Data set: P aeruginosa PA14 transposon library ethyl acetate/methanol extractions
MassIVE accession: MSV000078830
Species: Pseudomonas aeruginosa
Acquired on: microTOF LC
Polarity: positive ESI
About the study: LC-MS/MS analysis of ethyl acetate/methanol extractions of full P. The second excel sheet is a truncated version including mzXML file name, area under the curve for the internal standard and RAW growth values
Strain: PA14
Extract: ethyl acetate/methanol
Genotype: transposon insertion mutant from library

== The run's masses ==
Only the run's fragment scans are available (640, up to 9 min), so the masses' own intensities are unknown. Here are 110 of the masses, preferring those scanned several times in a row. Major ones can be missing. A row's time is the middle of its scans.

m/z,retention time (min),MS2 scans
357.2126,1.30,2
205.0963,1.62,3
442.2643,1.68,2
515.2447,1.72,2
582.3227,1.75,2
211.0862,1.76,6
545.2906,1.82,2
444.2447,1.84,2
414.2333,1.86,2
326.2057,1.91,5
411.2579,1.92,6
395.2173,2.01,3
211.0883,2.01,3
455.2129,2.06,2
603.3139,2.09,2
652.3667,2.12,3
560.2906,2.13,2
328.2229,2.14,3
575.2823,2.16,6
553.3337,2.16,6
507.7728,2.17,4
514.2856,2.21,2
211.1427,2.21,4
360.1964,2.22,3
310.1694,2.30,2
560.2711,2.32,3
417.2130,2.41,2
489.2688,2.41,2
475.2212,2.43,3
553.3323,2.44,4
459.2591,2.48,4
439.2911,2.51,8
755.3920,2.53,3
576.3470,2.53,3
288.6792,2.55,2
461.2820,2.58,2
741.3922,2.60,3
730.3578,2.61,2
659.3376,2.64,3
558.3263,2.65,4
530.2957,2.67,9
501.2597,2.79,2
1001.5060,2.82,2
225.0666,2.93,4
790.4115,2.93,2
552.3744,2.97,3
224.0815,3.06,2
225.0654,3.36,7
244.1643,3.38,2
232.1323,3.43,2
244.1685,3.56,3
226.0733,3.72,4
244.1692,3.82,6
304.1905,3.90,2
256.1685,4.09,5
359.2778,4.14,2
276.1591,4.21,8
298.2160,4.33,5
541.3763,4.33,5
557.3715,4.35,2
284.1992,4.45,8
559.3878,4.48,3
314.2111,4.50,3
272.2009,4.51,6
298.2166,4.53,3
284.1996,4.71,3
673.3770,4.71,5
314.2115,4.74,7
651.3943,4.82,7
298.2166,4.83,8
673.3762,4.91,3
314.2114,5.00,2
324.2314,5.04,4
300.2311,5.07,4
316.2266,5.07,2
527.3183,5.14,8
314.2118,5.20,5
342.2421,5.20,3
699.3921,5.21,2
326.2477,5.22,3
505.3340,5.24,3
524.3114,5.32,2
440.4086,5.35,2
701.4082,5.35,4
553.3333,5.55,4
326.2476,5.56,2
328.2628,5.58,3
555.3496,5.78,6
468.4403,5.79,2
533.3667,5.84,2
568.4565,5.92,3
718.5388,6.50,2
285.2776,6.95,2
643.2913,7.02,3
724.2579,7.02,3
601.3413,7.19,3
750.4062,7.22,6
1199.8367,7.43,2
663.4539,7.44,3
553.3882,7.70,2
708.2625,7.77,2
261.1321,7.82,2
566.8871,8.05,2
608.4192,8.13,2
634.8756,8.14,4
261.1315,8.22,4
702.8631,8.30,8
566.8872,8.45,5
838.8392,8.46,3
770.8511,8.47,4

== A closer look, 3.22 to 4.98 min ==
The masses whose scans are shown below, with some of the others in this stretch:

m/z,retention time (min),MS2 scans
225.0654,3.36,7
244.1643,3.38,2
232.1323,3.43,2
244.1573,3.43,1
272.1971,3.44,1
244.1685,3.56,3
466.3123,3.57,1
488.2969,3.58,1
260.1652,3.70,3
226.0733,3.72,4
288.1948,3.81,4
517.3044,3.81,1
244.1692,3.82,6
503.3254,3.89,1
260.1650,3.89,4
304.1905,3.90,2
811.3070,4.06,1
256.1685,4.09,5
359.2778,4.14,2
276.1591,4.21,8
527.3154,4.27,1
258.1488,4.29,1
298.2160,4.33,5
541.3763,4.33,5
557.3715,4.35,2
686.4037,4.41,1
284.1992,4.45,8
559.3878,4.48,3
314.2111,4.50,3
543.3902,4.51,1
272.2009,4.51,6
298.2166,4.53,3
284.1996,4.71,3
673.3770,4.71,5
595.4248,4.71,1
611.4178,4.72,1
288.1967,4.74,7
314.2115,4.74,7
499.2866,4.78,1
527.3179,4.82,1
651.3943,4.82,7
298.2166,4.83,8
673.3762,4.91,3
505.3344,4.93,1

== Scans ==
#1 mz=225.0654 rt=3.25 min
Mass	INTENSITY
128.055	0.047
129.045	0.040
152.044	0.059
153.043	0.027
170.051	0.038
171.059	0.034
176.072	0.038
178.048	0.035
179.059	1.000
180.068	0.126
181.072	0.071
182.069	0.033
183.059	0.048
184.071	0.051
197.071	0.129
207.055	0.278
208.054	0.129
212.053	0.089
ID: Tentatively phenazine-1-carboxylic acid, O=C(O)c1cccc2nc3ccccc3nc12 (C13H8N2O2, [M+H]+). A better scan would help confirm this. Confidence 0.51.
Peaks: 207.055 C13H7N2O+ (H2O lost); 197.071 C12H9N2O+ (CO lost); 179.059 C12H7N2+ (CH2O2 lost)
Chance of each structure for C13H8N2O2 [M+H]+: phenazine-1-carboxylic acid, O=C(O)c1cccc2nc3ccccc3nc12 0.51; other 0.49

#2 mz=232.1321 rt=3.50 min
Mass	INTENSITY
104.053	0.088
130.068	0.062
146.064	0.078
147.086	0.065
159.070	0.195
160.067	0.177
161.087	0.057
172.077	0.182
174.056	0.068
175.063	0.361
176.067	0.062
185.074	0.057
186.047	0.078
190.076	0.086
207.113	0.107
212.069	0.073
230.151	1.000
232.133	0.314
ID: Ion formula probably C14H18NO2+. A better scan would help confirm this. Some main peaks are unassigned, so the spectrum may be mixed.

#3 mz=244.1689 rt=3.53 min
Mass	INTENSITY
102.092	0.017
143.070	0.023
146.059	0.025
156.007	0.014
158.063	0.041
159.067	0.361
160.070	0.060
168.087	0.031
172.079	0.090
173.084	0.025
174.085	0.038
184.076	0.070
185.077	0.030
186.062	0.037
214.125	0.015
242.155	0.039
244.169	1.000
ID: Ion formula C16H22NO+; adduct and structure open. A better scan would help confirm this.

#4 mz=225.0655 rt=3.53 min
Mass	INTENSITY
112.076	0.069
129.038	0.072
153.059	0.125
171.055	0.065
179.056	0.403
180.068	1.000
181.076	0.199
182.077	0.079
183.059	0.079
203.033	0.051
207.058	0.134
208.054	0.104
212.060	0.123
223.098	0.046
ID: Likely phenazine-1-carboxylic acid, O=C(O)c1cccc2nc3ccccc3nc12 (C13H8N2O2, [M+H]+). A better scan would help confirm this. Confidence 0.78.
Peaks: 181.076 C12H9N2+ (CO2 lost); 171.055 C10H7N2O+ (C3H2O lost)
Chance of each structure for C13H8N2O2 [M+H]+: phenazine-1-carboxylic acid, O=C(O)c1cccc2nc3ccccc3nc12 0.78; other 0.22

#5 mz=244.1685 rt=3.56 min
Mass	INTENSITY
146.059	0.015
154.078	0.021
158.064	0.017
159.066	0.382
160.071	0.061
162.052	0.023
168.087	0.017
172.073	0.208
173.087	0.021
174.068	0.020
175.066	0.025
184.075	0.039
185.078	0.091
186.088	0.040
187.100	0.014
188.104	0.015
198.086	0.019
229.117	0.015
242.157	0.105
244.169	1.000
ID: Best structure, with high confidence: HHQ, CCCCCCCc1cc(=O)c2ccccc2[nH]1 (C16H21NO, [M+H]+).

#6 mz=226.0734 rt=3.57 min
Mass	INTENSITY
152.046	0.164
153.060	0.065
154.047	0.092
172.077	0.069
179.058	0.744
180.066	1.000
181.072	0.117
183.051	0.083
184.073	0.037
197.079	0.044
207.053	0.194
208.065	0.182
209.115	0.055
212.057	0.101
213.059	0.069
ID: Probably not a sample metabolite as such: calcium adduct ion, CaC6H18O6+. A better scan would help confirm this. Confidence 0.77.

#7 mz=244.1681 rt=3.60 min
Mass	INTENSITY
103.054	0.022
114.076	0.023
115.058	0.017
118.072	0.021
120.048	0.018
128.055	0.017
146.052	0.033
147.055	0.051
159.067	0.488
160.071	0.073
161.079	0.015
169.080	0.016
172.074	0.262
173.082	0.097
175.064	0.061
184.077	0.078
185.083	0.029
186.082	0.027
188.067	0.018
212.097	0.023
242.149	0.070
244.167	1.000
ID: Likely HHQ, CCCCCCCc1cc(=O)c2ccccc2[nH]1 (C16H21NO, [M+H]+). Confidence 0.85.
Peaks: 244.167 C16H22NO+ (precursor); 172.074 C11H10NO+ from *CCc1cc(=O)c2ccccc2[nH]1; 103.054 C8H7+
Chance of each structure for C16H21NO [M+H]+: HHQ, CCCCCCCc1cc(=O)c2ccccc2[nH]1 0.85; other 0.15

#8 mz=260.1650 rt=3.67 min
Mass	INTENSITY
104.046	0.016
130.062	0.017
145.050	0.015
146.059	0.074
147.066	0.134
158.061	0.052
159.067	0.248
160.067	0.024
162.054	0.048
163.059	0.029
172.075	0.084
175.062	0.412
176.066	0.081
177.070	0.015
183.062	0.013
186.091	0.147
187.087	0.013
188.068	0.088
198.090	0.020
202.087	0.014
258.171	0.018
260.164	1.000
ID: Probably not a sample metabolite as such: calcium adduct ion, CaC15H26N+. Confidence 0.70.

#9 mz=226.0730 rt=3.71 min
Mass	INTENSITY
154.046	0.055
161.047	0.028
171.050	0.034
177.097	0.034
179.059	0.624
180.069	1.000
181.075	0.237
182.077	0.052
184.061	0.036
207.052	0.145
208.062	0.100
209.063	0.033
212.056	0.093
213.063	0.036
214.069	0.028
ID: Probably not a sample metabolite as such: calcium adduct ion, CaC6H18O6+. A better scan would help confirm this. Confidence 0.71.

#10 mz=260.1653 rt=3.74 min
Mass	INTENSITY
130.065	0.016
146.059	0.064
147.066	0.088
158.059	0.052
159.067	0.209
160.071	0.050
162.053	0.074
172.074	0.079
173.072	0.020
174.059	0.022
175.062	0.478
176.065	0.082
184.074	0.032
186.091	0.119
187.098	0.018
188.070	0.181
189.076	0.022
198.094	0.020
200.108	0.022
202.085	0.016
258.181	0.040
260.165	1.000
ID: Probably not a sample metabolite as such: calcium adduct ion, CaC15H26N+. Confidence 0.70.

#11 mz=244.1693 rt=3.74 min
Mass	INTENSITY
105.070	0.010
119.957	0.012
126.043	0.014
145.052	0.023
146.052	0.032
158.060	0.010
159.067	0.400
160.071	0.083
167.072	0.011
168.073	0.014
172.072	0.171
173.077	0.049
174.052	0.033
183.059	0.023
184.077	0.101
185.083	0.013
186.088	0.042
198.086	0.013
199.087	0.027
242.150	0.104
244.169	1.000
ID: Ion formula probably C16H22NO+. A better scan would help confirm this.

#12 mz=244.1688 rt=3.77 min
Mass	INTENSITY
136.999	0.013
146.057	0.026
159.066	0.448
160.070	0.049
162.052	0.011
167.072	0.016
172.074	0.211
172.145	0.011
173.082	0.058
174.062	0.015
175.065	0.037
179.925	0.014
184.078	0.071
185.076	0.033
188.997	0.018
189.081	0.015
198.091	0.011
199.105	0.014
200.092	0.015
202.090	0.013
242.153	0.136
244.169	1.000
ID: Best structure, with high confidence: HHQ, CCCCCCCc1cc(=O)c2ccccc2[nH]1 (C16H21NO, [M+H]+).

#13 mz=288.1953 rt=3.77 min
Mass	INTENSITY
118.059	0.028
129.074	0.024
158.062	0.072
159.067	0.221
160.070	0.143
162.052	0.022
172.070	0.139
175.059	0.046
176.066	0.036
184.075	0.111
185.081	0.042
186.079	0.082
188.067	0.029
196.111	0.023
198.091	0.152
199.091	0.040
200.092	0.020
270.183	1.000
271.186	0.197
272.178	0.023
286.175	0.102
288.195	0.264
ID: Ion formula probably C18H26NO2+. A better scan would help confirm this. Confidence 0.54.
Peaks: 288.195 C18H26NO2+ (precursor); 270.183 C18H24NO+ (H2O lost); 158.062 C10H8NO+

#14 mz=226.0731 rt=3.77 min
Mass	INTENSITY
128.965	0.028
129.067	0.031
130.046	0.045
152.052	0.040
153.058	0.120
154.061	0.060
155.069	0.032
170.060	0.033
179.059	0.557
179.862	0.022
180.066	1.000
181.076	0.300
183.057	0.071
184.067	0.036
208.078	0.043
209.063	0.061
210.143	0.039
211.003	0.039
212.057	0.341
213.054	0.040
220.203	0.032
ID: Probably not a sample metabolite as such: calcium adduct ion, CaC6H18O6+. A better scan would help confirm this. Confidence 0.71.

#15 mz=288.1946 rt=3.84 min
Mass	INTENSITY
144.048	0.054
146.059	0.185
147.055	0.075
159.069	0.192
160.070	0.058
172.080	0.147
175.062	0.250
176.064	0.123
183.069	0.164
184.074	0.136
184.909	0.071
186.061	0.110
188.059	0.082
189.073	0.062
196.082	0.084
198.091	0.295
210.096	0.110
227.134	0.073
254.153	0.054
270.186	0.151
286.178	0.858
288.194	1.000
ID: Ion formula probably C18H26NO2+.

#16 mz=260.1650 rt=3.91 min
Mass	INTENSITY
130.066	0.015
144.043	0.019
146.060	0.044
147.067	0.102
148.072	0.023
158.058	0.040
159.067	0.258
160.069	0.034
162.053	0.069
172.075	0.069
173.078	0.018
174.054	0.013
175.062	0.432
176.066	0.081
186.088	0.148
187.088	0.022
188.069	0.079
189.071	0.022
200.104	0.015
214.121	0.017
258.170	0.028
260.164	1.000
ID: Probably not a sample metabolite as such: calcium adduct ion, CaC15H26N+. Confidence 0.70.

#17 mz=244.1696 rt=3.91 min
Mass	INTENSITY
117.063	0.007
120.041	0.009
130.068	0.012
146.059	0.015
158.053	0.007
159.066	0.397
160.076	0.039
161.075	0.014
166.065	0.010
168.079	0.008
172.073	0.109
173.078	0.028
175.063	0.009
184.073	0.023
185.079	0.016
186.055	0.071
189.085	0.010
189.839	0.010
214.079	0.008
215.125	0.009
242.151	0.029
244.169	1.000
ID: Ion formula probably C16H22NO+. A better scan would help confirm this.

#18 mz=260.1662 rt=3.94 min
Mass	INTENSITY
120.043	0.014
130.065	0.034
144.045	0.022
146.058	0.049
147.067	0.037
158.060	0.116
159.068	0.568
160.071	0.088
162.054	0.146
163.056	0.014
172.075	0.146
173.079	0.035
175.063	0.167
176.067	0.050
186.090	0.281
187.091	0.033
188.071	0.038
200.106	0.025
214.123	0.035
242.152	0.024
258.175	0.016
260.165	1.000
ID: Probably not a sample metabolite as such: calcium adduct ion, CaC15H26N+. Confidence 0.70.

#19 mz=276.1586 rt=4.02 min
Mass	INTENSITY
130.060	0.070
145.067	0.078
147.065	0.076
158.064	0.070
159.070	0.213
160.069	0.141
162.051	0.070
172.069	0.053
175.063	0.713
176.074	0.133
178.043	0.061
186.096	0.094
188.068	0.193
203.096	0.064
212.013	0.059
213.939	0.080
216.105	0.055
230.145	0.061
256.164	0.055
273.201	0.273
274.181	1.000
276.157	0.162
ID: Ion formula C16H22NO3+; adduct and structure open. Some main peaks are unassigned, so the spectrum may be mixed.

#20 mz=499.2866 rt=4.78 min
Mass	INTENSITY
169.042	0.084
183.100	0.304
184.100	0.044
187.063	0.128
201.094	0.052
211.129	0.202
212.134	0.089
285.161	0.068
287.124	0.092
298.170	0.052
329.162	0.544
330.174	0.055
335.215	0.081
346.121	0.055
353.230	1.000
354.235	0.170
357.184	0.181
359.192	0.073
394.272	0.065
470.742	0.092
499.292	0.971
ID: Tentatively CCCCCCCC(CC(=O)O)OC(=O)CC(CCCCC)OC1OC(C)C(O)C(O)C1O or a related isomer (C24H44O9, [M+Na]+). Confidence 0.52.
Peaks: 499.292 C24H44NaO9+ (precursor); 357.184 C16H30NaO7+; 353.230 C18H34NaO5+; 329.162 C16H25O7+; 211.129 C10H20NaO3+
Chance of each structure for C24H44O9 [M+Na]+: CCCCCCCC(CC(=O)O)OC(=O)CC(CCCCC)OC1OC(C)C(O)C(O)C1O 0.14; CCCCCCCC(CC(=O)OC(CCCCC)CC(=O)O)OC1OC(C)C(O)C(O)C1O (in silico) 0.05; other 0.81

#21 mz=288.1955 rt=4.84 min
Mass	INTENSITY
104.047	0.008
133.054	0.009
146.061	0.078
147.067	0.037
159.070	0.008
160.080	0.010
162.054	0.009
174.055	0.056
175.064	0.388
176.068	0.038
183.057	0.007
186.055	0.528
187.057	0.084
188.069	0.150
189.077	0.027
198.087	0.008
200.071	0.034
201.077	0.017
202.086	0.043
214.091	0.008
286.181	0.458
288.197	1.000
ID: Ion formula C18H26NO2+; adduct and structure open.

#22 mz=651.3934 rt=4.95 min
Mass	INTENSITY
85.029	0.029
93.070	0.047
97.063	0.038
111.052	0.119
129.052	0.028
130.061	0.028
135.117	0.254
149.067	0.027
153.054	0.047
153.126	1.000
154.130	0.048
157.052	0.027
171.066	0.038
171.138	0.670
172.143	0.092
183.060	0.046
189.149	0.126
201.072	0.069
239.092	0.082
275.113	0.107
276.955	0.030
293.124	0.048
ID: Tentatively Rha-Rha-C10-C10, CCCCCCCC(CC(=O)O)OC(=O)CC(CCCCCCC)OC1OC(C)C(O)C(O)C1OC1OC(C)C(O)C(O)C1O or a related isomer (C32H58O13, [M+H]+). Confidence 0.60.
Peaks: 293.124 C12H21O8+; 275.113 C12H19O7+; 239.092 C12H15O5+; 189.149 C10H21O3+; 171.138 C10H19O2+; 153.126 C10H17O+; 153.054 C8H9O3+; 135.117 C10H15+; 93.070 C7H9+

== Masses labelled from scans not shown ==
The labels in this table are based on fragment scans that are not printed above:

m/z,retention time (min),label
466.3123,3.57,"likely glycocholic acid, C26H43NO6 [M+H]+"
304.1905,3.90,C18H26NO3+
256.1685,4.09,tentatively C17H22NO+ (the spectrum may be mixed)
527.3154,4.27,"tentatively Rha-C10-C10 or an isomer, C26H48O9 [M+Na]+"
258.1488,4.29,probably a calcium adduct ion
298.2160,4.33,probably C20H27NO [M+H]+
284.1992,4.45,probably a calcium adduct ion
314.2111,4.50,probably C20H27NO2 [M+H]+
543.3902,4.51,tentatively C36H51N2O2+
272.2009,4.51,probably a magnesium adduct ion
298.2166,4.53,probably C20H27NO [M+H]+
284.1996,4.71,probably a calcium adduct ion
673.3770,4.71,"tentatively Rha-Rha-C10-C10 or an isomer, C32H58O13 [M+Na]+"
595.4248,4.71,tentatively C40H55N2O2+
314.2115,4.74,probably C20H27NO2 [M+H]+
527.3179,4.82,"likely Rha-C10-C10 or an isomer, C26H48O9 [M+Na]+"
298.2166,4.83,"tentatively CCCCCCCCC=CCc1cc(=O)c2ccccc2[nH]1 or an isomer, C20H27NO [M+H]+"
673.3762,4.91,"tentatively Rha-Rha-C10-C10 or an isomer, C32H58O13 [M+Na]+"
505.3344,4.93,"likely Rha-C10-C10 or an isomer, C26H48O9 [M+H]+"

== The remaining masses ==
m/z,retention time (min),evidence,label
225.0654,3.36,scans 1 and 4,"likely phenazine-1-carboxylic acid, C13H8N2O2 [M+H]+"
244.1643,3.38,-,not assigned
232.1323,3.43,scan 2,tentatively C14H18NO2+ (the spectrum may be mixed)
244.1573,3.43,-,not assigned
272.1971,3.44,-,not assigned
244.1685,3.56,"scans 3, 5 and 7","likely HHQ, C16H21NO [M+H]+"
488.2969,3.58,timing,probably [M+Na]+ of the molecule that gives 466.3123 (likely glycocholic acid)
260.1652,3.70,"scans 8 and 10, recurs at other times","probably a calcium adduct ion (perhaps background, or a peak's tail)"
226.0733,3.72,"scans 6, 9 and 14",probably a calcium adduct ion
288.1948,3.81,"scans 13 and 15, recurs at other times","tentatively C18H26NO2+ (perhaps background, or a peak's tail)"
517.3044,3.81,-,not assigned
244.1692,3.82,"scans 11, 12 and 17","likely HHQ, C16H21NO [M+H]+"
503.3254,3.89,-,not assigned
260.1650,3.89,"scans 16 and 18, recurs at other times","probably a calcium adduct ion (perhaps background, or a peak's tail)"
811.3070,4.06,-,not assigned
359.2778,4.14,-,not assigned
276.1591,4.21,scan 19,probably C16H22NO3+ (the spectrum may be mixed)
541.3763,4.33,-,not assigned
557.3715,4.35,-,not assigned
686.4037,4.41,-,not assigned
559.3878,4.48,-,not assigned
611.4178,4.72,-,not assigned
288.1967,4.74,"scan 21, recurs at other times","probably C18H26NO2+ (perhaps background, or a peak's tail)"
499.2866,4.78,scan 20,"tentatively CCCCCCCC(CC(=O)O)OC(=O)CC(CCCCC)OC1OC(C)C(O)C(O)C1O or an isomer, C24H44O9 [M+Na]+"
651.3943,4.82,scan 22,"tentatively Rha-Rha-C10-C10 or an isomer, C32H58O13 [M+H]+"

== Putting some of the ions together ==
- At 3.57 min, 2 masses probably come from one molecule, likely glycocholic acid (C26H43NO6): 466.3123 [M+H]+ and 488.2969 [M+Na]+.